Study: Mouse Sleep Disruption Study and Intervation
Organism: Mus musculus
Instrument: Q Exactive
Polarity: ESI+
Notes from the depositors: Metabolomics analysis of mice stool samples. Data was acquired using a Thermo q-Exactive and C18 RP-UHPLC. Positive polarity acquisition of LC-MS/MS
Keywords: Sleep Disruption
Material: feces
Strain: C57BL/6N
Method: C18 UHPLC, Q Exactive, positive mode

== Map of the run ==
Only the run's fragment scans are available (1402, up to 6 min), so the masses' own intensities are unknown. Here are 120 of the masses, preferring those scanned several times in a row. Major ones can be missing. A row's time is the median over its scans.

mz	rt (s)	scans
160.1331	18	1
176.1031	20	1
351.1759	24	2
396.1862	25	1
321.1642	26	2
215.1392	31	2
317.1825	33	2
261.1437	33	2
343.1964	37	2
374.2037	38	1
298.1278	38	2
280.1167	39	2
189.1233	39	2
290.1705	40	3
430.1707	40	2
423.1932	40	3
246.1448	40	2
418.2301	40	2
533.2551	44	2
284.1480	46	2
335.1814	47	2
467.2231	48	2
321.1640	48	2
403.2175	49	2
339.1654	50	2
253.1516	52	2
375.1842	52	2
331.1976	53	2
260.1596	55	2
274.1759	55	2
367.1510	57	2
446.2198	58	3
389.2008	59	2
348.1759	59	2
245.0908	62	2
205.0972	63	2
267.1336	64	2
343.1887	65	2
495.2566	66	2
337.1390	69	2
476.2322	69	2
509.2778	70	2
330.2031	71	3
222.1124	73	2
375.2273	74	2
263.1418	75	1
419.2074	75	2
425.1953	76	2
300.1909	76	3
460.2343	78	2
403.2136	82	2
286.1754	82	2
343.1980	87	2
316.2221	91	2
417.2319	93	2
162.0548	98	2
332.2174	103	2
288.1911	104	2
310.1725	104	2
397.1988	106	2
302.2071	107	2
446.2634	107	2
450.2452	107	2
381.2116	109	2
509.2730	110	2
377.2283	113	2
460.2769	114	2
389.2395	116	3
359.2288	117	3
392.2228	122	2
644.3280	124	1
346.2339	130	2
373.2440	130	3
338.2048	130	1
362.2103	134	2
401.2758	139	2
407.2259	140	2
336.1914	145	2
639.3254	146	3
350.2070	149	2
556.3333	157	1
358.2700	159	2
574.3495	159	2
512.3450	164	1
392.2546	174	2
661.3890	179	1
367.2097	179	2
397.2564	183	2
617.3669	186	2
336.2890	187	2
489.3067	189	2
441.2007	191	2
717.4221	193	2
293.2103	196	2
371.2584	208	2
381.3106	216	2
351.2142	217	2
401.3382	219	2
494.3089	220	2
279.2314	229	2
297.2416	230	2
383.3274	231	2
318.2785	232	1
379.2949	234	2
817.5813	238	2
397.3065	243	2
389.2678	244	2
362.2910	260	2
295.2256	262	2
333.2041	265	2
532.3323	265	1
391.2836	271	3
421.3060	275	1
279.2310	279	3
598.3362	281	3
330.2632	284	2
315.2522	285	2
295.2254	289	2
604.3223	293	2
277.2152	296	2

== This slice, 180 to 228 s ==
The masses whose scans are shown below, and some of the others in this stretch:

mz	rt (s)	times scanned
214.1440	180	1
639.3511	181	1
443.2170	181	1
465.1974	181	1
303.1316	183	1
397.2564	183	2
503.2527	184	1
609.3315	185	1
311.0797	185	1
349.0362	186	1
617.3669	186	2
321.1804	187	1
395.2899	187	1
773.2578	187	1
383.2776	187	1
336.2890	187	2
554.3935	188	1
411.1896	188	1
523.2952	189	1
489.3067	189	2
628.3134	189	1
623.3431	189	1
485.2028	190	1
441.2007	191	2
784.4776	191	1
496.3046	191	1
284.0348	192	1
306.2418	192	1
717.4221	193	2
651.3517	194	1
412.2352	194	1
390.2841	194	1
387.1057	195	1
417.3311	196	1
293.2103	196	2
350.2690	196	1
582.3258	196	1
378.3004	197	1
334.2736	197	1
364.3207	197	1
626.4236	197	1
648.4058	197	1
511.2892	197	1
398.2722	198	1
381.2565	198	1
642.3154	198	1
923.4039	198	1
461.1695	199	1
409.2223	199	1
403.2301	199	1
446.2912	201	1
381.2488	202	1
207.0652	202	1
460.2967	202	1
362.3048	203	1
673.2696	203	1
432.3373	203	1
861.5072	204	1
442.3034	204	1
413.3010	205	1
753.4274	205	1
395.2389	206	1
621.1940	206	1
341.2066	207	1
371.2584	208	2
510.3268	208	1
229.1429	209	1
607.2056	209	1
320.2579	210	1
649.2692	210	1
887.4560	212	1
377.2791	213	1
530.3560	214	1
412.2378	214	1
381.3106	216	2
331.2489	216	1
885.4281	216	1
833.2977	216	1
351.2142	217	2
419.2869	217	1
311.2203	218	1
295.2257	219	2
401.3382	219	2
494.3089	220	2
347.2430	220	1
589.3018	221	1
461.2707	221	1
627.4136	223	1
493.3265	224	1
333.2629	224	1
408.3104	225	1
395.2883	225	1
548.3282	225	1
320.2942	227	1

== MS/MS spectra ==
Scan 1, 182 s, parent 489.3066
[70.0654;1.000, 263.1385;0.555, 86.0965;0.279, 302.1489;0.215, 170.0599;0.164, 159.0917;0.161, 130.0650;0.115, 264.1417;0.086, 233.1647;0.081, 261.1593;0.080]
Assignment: Ion C26H41N4O5+, likely [M+H]+ of C26H40N4O5; structure open.
Annotated peaks:
  70.0654 = C4H8N+
  86.0965 = C5H12N+
  130.0650 = C9H8N+
  159.0917 = C10H11N2+
  170.0599 = C11H8NO+
  233.1647 = C14H21N2O+
  261.1593 = C15H21N2O2+
  263.1385 = C14H19N2O3+
  302.1489 = C16H20N3O3+ (loss of C10H21NO2)

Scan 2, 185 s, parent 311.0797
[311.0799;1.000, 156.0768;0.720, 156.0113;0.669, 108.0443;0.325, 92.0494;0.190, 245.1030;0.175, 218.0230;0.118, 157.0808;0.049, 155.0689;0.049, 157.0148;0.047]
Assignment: Level 2: Sulfadimethoxine | C12H14N4O4S | [M+H]+ | COc1cc(NS(=O)(=O)c2ccc(N)cc2)nc(OC)n1 The isomer Sulfadoxine (COc1ncnc(NS(=O)(=O)c2ccc(N)cc2)c1OC) fits about as well. Compound class: Benzenoids / Benzene and substituted derivatives.
Annotated peaks:
  92.0494 = C6H6N+
  108.0443 = C6H6NO+
  156.0113 = C6H6NO2S+ (loss of C6H9N3O2)
  156.0768 = C6H10N3O2+ (loss of C6H5NO2S)
  218.0230 = C6H8N3O4S+ (loss of C6H7N)
  245.1030 = C12H13N4O2+ (loss of H2O2S)
  311.0799 = precursor

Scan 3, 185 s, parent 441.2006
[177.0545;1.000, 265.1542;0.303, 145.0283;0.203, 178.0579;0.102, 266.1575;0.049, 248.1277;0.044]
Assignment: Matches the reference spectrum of Diferuloyl putrescine. Formula C24H28N2O6, ion [M+H]+, structure COc1cc(C=CC(=O)NCCCCNC(=O)C=Cc2ccc(O)c(OC)c2)ccc1O. Compound class: Benzenoids > Phenols.
Annotated peaks:
  145.0283 = C9H5O2+
  177.0545 = C10H9O3+ feruloyl acylium
  248.1277 = C14H18NO3+ (loss of C10H11NO3)
  265.1542 = C14H21N2O3+ (loss of C10H8O3)

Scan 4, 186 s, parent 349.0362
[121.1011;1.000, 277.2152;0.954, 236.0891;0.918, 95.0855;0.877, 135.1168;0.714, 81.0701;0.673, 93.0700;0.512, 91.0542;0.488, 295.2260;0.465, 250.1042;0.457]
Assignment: Elutes with scan 2, and together they fit one molecule, C12H14N4O4S, as [M+H]+ there and [M+K]+ here. Going by this scan only: Low-mass fragments fit 135.1168 C10H15+, 121.1011 C9H13+, 95.0855 C7H11+, 93.0700 C7H9+, 91.0542 C7H7+, 81.0701 C6H9+. Commonly read as 91.0542 (benzyl or tropylium), though other structures fit.

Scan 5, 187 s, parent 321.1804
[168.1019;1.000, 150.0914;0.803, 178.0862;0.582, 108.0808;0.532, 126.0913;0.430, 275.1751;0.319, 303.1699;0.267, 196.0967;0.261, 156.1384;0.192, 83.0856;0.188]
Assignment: Ion C17H25N2O4+, likely [M+H]+ of C17H24N2O4; structure open.
Annotated peaks:
  83.0856 = C6H11+
  108.0808 = C7H10N+
  126.0913 = C7H12NO+ (loss of C10H13NO3)
  150.0914 = C9H12NO+ (loss of C8H13NO3)
  156.1384 = C9H18NO+ (loss of C8H7NO3)
  168.1019 = C9H14NO2+ (loss of C8H11NO2)
  178.0862 = C10H12NO2+ (loss of C7H13NO2)
  196.0967 = C10H14NO3+ (loss of C7H11NO)
  275.1751 = C16H23N2O2+ (loss of CH2O2)
  303.1699 = C17H23N2O3+ (loss of H2O)

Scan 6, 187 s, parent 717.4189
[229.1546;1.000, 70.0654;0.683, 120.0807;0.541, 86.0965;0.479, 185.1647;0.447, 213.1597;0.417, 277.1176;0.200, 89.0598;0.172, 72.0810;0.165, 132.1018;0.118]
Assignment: Ion C36H57N6O9+, likely [M+H]+ of C36H56N6O9; structure open. Class: Polypeptides.
Annotated peaks:
  70.0654 = C4H8N+
  72.0810 = C4H10N+
  86.0965 = C5H12N+
  132.1018 = C6H14NO2+
  185.1647 = C10H21N2O+
  213.1597 = C11H21N2O2+
  229.1546 = C11H21N2O3+

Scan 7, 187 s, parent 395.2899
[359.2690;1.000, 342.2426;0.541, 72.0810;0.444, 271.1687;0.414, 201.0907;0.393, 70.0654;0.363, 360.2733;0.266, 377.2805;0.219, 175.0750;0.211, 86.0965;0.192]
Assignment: Ion C22H39N2O4+, likely [M+H]+ of C22H38N2O4; structure open.
Annotated peaks:
  70.0654 = C4H8N+
  72.0810 = C4H10N+
  86.0965 = C5H12N+
  175.0750 = C11H11O2+
  201.0907 = C13H13O2+
  342.2426 = C22H32NO2+ (loss of 2 H2O + NH3)
  359.2690 = C22H35N2O2+ (loss of 2 H2O)
  377.2805 = C22H37N2O3+ (loss of H2O)

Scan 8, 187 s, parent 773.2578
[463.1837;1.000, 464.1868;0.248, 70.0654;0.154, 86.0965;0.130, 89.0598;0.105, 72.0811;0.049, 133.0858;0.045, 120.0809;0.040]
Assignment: Low-mass fragments fit 89.0598 C4H9O2+, 86.0965 C5H12N+, 70.0654 C4H8N+. Commonly read as 70.0654 (proline immonium), though other structures fit.

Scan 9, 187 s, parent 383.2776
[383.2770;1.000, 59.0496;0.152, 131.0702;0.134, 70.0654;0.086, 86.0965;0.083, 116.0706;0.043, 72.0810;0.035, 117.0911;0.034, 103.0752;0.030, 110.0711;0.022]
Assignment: Low-mass fragments fit 116.0706 C5H10NO2+, 86.0965 C5H12N+, 72.0810 C4H10N+, 70.0654 C4H8N+, 59.0496 C3H7O+. Commonly read as 70.0654 (proline immonium), though other structures fit.

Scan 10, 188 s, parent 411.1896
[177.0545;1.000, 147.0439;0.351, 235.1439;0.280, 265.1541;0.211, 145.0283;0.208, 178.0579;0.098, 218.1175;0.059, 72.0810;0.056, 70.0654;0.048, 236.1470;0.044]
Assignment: [M+H]+ of C23H26N2O5, probably COc1cc(C=CC(=O)NCCCCNC(=O)C=Cc2ccc(O)cc2)ccc1O. Class: Cinnamic acids and derivatives.
Annotated peaks:
  70.0654 = C4H8N+
  72.0810 = C4H10N+
  145.0283 = C9H5O2+
  147.0439 = C9H7O2+ coumaroyl acylium
  177.0545 = C10H9O3+ feruloyl acylium
  218.1175 = C13H16NO2+ (loss of C10H11NO3)
  235.1439 = C13H19N2O2+ (loss of C10H8O3)
  265.1541 = C14H21N2O3+ (loss of C9H6O2)
Chance of each structure for C23H26N2O5 [M+H]+:
  COc1cc(C=CC(=O)NCCCCNC(=O)C=Cc2ccc(O)cc2)ccc1O: 71%
  Coumaroyl feruloylputrescine, COc1cc(C=CC(=O)N(CCCCN)C(=O)C=Cc2ccc(O)cc2)ccc1O: 4%
  none of these: 25%

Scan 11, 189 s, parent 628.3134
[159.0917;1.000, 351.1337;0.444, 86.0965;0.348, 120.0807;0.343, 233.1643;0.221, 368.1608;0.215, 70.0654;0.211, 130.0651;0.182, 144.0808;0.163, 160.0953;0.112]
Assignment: Ion C35H42N5O6+, likely [M+H]+ of C35H41N5O6; structure open.
Annotated peaks:
  70.0654 = C4H8N+
  86.0965 = C5H12N+
  130.0651 = C9H8N+
  144.0808 = C10H10N+
  159.0917 = C10H11N2+
  233.1643 = C14H21N2O+
  351.1337 = C20H19N2O4+
  368.1608 = C20H22N3O4+

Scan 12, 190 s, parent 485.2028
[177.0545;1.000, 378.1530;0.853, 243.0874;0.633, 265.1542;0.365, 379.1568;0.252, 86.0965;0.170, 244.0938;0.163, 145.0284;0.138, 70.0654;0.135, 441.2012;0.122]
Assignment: Low-mass fragments fit 86.0965 C5H12N+, 70.0654 C4H8N+. Commonly read as 86.0965 (leucine or isoleucine immonium), though other structures fit.

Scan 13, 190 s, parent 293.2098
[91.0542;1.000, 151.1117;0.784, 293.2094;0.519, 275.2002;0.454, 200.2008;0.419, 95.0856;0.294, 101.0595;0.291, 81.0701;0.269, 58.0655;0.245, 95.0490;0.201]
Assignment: Level 4: C18H29O3+.
Annotated peaks:
  81.0701 = C6H9+
  91.0542 = C7H7+
  95.0490 = C6H7O+ (loss of C12H22O2)
  95.0856 = C7H11+ (loss of C11H18O3)
  101.0595 = C5H9O2+ (loss of C13H20O)
  151.1117 = C10H15O+ (loss of C8H14O2)
  275.2002 = C18H27O2+ (loss of H2O)
  293.2094 = precursor

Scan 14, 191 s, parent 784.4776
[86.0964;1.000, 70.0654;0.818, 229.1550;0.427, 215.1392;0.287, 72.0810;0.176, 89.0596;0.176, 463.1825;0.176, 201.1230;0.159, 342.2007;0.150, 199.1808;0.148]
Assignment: Low-mass fragments fit 89.0596 C4H9O2+, 86.0964 C5H12N+, 72.0810 C4H10N+, 70.0654 C4H8N+. Commonly read as 89.0596 (polyethylene glycol unit), 86.0964 (leucine or isoleucine immonium), 70.0654 (proline immonium), though other structures fit.

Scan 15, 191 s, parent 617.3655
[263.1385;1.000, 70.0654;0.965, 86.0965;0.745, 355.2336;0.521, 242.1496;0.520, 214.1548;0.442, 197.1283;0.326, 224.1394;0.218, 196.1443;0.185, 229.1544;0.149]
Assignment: Ion C31H49N6O7+, likely [M+H]+ of C31H48N6O7; structure open. Class: Polypeptides.
Annotated peaks:
  70.0654 = C4H8N+
  86.0965 = C5H12N+
  196.1443 = C10H18N3O+
  197.1283 = C10H17N2O2+
  214.1548 = C10H20N3O2+
  224.1394 = C11H18N3O2+
  229.1544 = C11H21N2O3+
  242.1496 = C11H20N3O3+
  263.1385 = C14H19N2O3+
  355.2336 = C17H31N4O4+

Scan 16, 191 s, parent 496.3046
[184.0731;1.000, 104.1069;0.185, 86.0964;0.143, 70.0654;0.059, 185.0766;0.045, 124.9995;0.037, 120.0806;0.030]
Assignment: Lipid PC 15:0 (C23H46NO8P, [M+H]+); chains and positions are not fixed.
Annotated peaks:
  70.0654 = C4H8N+
  86.0964 = C5H12N+
  104.1069 = C5H14NO+
  184.0731 = C5H15NO4P+

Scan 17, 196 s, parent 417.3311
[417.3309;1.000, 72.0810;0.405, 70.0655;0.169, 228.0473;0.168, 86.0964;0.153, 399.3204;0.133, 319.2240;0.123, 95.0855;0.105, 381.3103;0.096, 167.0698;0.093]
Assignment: Ion formula C22H45N2O5+; adduct and structure open.
Annotated peaks:
  70.0655 = C4H8N+
  72.0810 = C4H10N+
  86.0964 = C5H12N+
  95.0855 = C7H11+
  167.0698 = C9H11O3+
  319.2240 = C15H31N2O5+ (loss of C7H14)
  381.3103 = C22H41N2O3+ (loss of 2 H2O)
  399.3204 = C22H43N2O4+ (loss of H2O)
  417.3309 = precursor

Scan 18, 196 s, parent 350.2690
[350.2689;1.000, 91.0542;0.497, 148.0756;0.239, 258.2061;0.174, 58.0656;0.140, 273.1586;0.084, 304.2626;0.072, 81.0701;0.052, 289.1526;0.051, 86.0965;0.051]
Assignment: Ion C21H36NO3+, likely [M]+ of C21H36NO3; structure open.
Annotated peaks:
  58.0656 = C3H8N+
  81.0701 = C6H9+
  86.0965 = C5H12N+
  91.0542 = C7H7+
  148.0756 = C9H10NO+
  258.2061 = C14H28NO3+ (loss of C7H8)
  304.2626 = C20H34NO+ (loss of CH2O2)
  350.2689 = precursor
Chance of each structure for C21H36NO3 [M]+:
  C[N+](C)(CCCCCCCCCCC(O)C(=O)O)Cc1ccccc1 (in silico): 15%
  none of these: 85%

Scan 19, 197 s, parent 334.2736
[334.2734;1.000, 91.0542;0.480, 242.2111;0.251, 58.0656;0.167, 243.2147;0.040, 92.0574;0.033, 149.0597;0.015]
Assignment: Ion C21H36NO2+, likely [M]+ of C21H36NO2; structure open. Class: Benzene and substituted derivatives.
Annotated peaks:
  58.0656 = C3H8N+
  91.0542 = C7H7+
  242.2111 = C14H28NO2+ (loss of C7H8)
  334.2734 = precursor
Chance of each structure for C21H36NO2 [M]+:
  C[N+](C)(CCCCCCCCCCCC(=O)O)Cc1ccccc1 (in silico): 20%
  none of these: 80%

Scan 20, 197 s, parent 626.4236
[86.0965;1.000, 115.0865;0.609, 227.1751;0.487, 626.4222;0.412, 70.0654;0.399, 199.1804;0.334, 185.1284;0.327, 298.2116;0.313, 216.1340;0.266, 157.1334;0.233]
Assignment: Ion C30H56N7O7+, likely [M+H]+ of C30H55N7O7; structure open. Class: Carboxylic acids and derivatives.
Annotated peaks:
  70.0654 = C4H8N+
  86.0965 = C5H12N+
  115.0865 = C5H11N2O+
  157.1334 = C8H17N2O+
  185.1284 = C9H17N2O2+
  199.1804 = C11H23N2O+
  216.1340 = C9H18N3O3+
  227.1751 = C12H23N2O2+
  298.2116 = C15H28N3O3+
  626.4222 = precursor

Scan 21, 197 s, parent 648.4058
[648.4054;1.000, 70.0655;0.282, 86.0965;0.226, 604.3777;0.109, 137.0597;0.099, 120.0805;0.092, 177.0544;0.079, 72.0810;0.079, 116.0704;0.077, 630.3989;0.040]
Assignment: Comes out with scan 20, and the two masses fit one molecule, C30H55N7O7, as [M+H]+ there and [M+Na]+ here. So this ion is probably C30H55N7NaO7+.
Annotated peaks:
  70.0655 = C4H8N+
  72.0810 = C4H10N+
  86.0965 = C5H12N+
  116.0704 = C5H10NO2+
  137.0597 = C8H9O2+
  177.0544 = C10H9O3+
  630.3989 = C30H53N7NaO6+ (loss of H2O)
  648.4054 = precursor

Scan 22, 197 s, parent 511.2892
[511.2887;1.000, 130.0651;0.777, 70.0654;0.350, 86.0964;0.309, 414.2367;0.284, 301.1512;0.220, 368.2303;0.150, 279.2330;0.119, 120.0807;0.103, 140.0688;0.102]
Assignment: Ion C26H40N4NaO5+, likely [M+Na]+ of C26H40N4O5; structure open. Class: Polypeptides.
Annotated peaks:
  70.0654 = C4H8N+
  86.0964 = C5H12N+
  130.0651 = C9H8N+
  140.0688 = C5H11NNaO2+
  279.2330 = C18H31O2+
  368.2303 = C20H31N3NaO2+ (loss of C6H9NO3)
  511.2887 = precursor

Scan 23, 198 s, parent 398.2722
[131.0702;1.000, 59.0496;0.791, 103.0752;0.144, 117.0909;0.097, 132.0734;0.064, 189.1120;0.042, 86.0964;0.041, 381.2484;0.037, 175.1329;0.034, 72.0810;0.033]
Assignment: Ion C18H40NO8+, likely [M+NH4]+ of C18H36O8; structure open. Class: Organooxygen compounds.
Annotated peaks:
  59.0496 = C3H7O+
  103.0752 = C5H11O2+
  117.0909 = C6H13O2+
  131.0702 = C6H11O3+
  189.1120 = C9H17O4+
Chance of each structure for C18H36O8 [M+NH4]+:
  CC(O)COC(C)COC(C)COC(C)COC(C)COC(C)C(=O)O (in silico): 20%
  CC(O)COC(C)COC(C)COC(C)C(=O)OC(C)COC(C)CO: 3%
  none of these: 77%

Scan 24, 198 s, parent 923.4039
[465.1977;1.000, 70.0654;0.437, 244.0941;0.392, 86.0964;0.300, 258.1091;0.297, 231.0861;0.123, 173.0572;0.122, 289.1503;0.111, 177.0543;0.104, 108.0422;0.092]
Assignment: Low-mass fragments fit 86.0964 C5H12N+, 70.0654 C4H8N+. Commonly read as 86.0964 (leucine or isoleucine immonium), 70.0654 (proline immonium), though other structures fit.

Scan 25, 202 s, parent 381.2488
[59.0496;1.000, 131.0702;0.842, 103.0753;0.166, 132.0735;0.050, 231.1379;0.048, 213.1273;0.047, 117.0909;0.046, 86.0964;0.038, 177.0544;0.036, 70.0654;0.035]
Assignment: Ion C18H37O8+, likely [M+H]+ of C18H36O8; structure open. Class: Organooxygen compounds.
Annotated peaks:
  59.0496 = C3H7O+
  103.0753 = C5H11O2+
  117.0909 = C6H13O2+
  131.0702 = C6H11O3+
Chance of each structure for C18H36O8 [M+H]+:
  CC(O)COC(C)COC(C)COC(C)COC(C)COC(C)C(=O)O (in silico): 18%
  CC(O)COC(C)COC(C)COC(C)C(=O)OC(C)COC(C)CO: 5%
  CC(O)COC(C)COC(C)COC(C)COC(C)COCCC(=O)O: 3%
  none of these: 74%

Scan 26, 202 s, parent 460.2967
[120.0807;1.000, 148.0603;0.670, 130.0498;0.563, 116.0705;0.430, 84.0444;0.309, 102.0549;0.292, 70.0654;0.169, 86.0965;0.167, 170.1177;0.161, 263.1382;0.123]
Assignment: Low-mass fragments fit 130.0498 C5H8NO3+, 116.0705 C5H10NO2+, 102.0549 C4H8NO2+, 86.0965 C5H12N+, 84.0444 C4H6NO+, 70.0654 C4H8N+. Commonly read as 86.0965 (leucine or isoleucine immonium), 84.0444 (glutamate or glutamine fragment), 70.0654 (proline immonium), though other structures fit.

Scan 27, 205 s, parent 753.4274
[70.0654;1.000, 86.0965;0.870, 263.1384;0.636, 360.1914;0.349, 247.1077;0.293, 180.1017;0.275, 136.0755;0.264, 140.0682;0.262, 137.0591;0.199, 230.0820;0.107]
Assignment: Low-mass fragments fit 86.0965 C5H12N+, 70.0654 C4H8N+. Commonly read as 86.0965 (leucine or isoleucine immonium), 70.0654 (proline immonium), though other structures fit.

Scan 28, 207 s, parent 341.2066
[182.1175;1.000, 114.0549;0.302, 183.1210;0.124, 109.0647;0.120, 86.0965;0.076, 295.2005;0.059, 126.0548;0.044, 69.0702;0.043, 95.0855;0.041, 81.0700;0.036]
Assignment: Best ion formula, uncertain: C20H30NaO3+. Another ion of the same compound would help confirm this. Some main peaks are unassigned, so the spectrum may be mixed.

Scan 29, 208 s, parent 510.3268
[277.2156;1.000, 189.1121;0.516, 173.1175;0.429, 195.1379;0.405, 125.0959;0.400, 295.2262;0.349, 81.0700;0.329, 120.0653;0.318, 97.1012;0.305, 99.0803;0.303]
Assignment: Ion formula C24H48NO10+; adduct and structure open.
Annotated peaks:
  81.0700 = C6H9+
  97.1012 = C7H13+
  99.0803 = C6H11O+
  125.0959 = C8H13O+
  173.1175 = C9H17O3+
  189.1121 = C9H17O4+
  195.1379 = C12H19O2+
  277.2156 = C18H29O2+

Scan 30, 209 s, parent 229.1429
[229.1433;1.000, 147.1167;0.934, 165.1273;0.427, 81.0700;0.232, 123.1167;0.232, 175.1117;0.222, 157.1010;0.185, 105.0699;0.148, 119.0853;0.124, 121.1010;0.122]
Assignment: C12H20O4, [M+H]+: FA 12:2;O2 or an isomer (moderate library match). Compound class: fatty acid.
Annotated peaks:
  81.0700 = C6H9+ (loss of C6H12O4)
  105.0699 = C8H9+
  119.0853 = C9H11+
  121.1010 = C9H13+ (loss of C3H8O4)
  123.1167 = C9H15+ (loss of C3H6O4)
  147.1167 = C11H15+
  157.1010 = C12H13+
  165.1273 = C11H17O+ (loss of CH2O2 + H2O)
  175.1117 = C12H15O+ (loss of 3 H2O)
  229.1433 = precursor

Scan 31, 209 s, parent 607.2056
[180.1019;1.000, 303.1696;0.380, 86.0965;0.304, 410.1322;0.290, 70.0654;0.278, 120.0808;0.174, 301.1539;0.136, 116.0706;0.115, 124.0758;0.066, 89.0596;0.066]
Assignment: Low-mass fragments fit 116.0706 C5H10NO2+, 89.0596 C4H9O2+, 86.0965 C5H12N+, 70.0654 C4H8N+. Commonly read as 86.0965 (leucine or isoleucine immonium), 70.0654 (proline immonium), though other structures fit.

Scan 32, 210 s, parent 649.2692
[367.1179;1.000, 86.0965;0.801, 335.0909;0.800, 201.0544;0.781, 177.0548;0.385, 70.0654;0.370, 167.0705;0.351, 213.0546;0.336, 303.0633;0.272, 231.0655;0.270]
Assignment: Ion C35H41N2O10+, likely [M+H]+ of C35H40N2O10; structure open.
Annotated peaks:
  70.0654 = C4H8N+
  86.0965 = C5H12N+
  167.0705 = C9H11O3+
  177.0548 = C10H9O3+
  201.0544 = C12H9O3+
  213.0546 = C13H9O3+
  231.0655 = C13H11O4+
  303.0633 = C19H11O4+
  335.0909 = C20H15O5+
  367.1179 = C21H19O6+
Chance of each structure for C35H40N2O10 [M+H]+:
  COc1cc(C=CC(=O)NCCCCNC(=O)C=Cc2cc(OC)c3c(c2)C(CO)C(c2cc(OC)c(O)c(OC)c2)O3)ccc1O (in silico): 10%
  none of these: 90%

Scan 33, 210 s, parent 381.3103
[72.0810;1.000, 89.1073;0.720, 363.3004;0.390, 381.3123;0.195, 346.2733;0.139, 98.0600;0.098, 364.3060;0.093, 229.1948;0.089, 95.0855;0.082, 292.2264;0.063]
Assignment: Ion formula C22H41N2O3+; adduct and structure open.
Annotated peaks:
  72.0810 = C4H10N+
  89.1073 = C4H13N2+
  95.0855 = C7H11+
  98.0600 = C5H8NO+
  292.2264 = C18H30NO2+ (loss of C4H11NO)
  346.2733 = C22H36NO2+ (loss of H2O + NH3)
  363.3004 = C22H39N2O2+ (loss of H2O)
  381.3123 = precursor

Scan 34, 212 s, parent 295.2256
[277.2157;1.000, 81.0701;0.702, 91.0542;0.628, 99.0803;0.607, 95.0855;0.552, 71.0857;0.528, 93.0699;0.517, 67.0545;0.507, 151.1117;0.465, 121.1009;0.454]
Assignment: Ion formula C18H31O3+; adduct and structure open.
Annotated peaks:
  67.0545 = C5H7+
  71.0857 = C5H11+
  81.0701 = C6H9+
  91.0542 = C7H7+
  93.0699 = C7H9+
  95.0855 = C7H11+
  99.0803 = C6H11O+ (loss of C12H20O2)
  121.1009 = C9H13+ (loss of C9H18O3)
  151.1117 = C10H15O+ (loss of C8H16O2)
  277.2157 = C18H29O2+ (loss of H2O)

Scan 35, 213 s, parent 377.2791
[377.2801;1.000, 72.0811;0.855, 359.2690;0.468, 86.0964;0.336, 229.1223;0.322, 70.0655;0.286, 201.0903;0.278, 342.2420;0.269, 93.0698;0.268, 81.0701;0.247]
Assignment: Best ion formula, uncertain: C22H37N2O3+.
Annotated peaks:
  70.0655 = C4H8N+
  72.0811 = C4H10N+
  81.0701 = C6H9+
  86.0964 = C5H12N+
  93.0698 = C7H9+
  201.0903 = C13H13O2+
  342.2420 = C22H32NO2+ (loss of H2O + NH3)
  359.2690 = C22H35N2O2+ (loss of H2O)
  377.2801 = precursor

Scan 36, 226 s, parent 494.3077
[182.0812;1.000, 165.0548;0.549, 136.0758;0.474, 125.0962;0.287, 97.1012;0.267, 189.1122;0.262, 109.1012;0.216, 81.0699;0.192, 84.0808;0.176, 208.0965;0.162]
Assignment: Best ion formula, uncertain: C25H45NNaO7+. Another ion of the same compound would help confirm this.
Annotated peaks:
  81.0699 = C6H9+
  84.0808 = C5H10N+
  97.1012 = C7H13+
  109.1012 = C8H13+
  125.0962 = C8H13O+
  136.0758 = C8H10NO+
  165.0548 = C9H9O3+
  182.0812 = C9H12NO3+
  189.1122 = C9H17O4+
  208.0965 = C11H14NO3+

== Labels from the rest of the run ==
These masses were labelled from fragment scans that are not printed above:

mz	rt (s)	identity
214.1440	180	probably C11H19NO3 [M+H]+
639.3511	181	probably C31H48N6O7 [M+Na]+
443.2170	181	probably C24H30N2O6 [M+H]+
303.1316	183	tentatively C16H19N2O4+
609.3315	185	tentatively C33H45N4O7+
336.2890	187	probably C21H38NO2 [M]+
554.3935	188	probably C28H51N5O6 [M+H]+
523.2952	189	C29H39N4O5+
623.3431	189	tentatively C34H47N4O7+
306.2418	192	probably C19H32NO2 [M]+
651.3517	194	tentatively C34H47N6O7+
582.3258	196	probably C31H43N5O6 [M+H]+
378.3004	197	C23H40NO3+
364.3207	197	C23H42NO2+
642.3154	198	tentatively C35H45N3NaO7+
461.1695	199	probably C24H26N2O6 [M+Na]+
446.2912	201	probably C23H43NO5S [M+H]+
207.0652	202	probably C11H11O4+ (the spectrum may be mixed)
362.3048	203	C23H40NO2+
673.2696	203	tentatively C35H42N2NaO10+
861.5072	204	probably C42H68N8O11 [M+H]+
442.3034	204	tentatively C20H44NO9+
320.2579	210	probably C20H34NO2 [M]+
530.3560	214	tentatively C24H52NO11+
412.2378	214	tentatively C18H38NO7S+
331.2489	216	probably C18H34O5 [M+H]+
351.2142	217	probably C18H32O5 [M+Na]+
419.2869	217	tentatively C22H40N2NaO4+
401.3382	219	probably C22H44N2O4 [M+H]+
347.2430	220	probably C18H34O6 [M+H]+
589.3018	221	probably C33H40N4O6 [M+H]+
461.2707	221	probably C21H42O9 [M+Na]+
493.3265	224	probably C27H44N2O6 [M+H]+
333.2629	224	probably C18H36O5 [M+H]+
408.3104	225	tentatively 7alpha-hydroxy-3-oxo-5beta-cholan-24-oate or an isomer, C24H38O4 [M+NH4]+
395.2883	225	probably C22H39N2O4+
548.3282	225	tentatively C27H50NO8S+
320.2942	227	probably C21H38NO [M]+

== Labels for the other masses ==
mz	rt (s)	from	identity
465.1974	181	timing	probably [M+Na]+ of the molecule that gives 443.2170 (C24H30N2O6)
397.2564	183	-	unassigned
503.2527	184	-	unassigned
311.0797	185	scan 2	putatively Sulfadimethoxine or an isomer, C12H14N4O4S [M+H]+, often an added standard
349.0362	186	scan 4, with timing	probably [M+K]+ of the molecule that gives 311.0797 (putatively Sulfadimethoxine or an isomer), often an added standard
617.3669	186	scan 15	probably C31H48N6O7 [M+H]+
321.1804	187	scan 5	probably C17H24N2O4 [M+H]+
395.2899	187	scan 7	probably C22H38N2O4 [M+H]+
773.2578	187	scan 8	unassigned
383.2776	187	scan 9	unassigned
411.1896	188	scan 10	likely COc1cc(C=CC(=O)NCCCCNC(=O)C=Cc2ccc(O)cc2)ccc1O, C23H26N2O5 [M+H]+
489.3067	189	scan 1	probably C26H40N4O5 [M+H]+
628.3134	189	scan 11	probably C35H41N5O6 [M+H]+
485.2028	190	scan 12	unassigned
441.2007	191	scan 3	putatively Diferuloyl putrescine, C24H28N2O6 [M+H]+
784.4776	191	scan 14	unassigned
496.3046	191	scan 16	PC 15:0, C23H46NO8P [M+H]+
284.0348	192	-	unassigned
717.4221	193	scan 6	probably C36H56N6O9 [M+H]+
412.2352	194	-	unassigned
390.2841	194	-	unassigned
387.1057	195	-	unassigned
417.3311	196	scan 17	C22H45N2O5+
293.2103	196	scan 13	C18H29O3+
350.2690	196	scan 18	probably C21H36NO3 [M]+
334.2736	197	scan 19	probably C21H36NO2 [M]+
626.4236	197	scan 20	probably C30H55N7O7 [M+H]+
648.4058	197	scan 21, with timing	probably [M+Na]+ of the molecule that gives 626.4236 (C30H55N7O7)
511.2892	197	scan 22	probably C26H40N4O5 [M+Na]+
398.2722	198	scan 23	probably C18H36O8 [M+NH4]+
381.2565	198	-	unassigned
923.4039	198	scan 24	unassigned
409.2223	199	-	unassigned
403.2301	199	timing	probably [M+Na]+ of the molecule that gives 381.2488 (C18H36O8)
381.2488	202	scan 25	probably C18H36O8 [M+H]+
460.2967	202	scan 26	unassigned
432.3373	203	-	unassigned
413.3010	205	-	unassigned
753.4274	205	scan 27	unassigned
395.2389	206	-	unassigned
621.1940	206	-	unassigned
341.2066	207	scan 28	tentatively C20H30NaO3+ (the spectrum may be mixed)
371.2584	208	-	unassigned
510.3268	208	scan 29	C24H48NO10+
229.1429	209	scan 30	tentatively FA 12:2;O2 or an isomer, C12H20O4 [M+H]+
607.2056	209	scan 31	unassigned
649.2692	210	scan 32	probably C35H40N2O10 [M+H]+
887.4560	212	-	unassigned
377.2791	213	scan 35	tentatively C22H37N2O3+
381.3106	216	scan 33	C22H41N2O3+
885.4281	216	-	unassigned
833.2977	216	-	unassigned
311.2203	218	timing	probably [M+H-2H2O]+ of the molecule that gives 347.2430 (C18H34O6)
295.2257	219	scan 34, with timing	probably [M+H-2H2O]+ of the molecule that gives 331.2489 (C18H34O5)
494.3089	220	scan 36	tentatively C25H45NNaO7+
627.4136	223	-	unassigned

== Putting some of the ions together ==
- At 181 s, 2 masses probably come from one molecule, C24H30N2O6: 443.2170 [M+H]+ and 465.1974 [M+Na]+.
- At 185 s, 2 masses probably come from one molecule, putatively Sulfadimethoxine or an isomer (C12H14N4O4S), often an added standard: 311.0797 [M+H]+ and 349.0362 [M+K]+.
- At 197 s, 2 masses probably come from one molecule, C30H55N7O7: 626.4236 [M+H]+ and 648.4058 [M+Na]+.
- At 202 s, 2 masses probably come from one molecule, C18H36O8: 381.2488 [M+H]+ and 403.2301 [M+Na]+.
- At 216 s, 2 masses probably come from one molecule, C18H34O5: 331.2489 [M+H]+ and 295.2257 [M+H-2H2O]+.
- At 220 s, 2 masses probably come from one molecule, C18H34O6: 347.2430 [M+H]+ and 311.2203 [M+H-2H2O]+.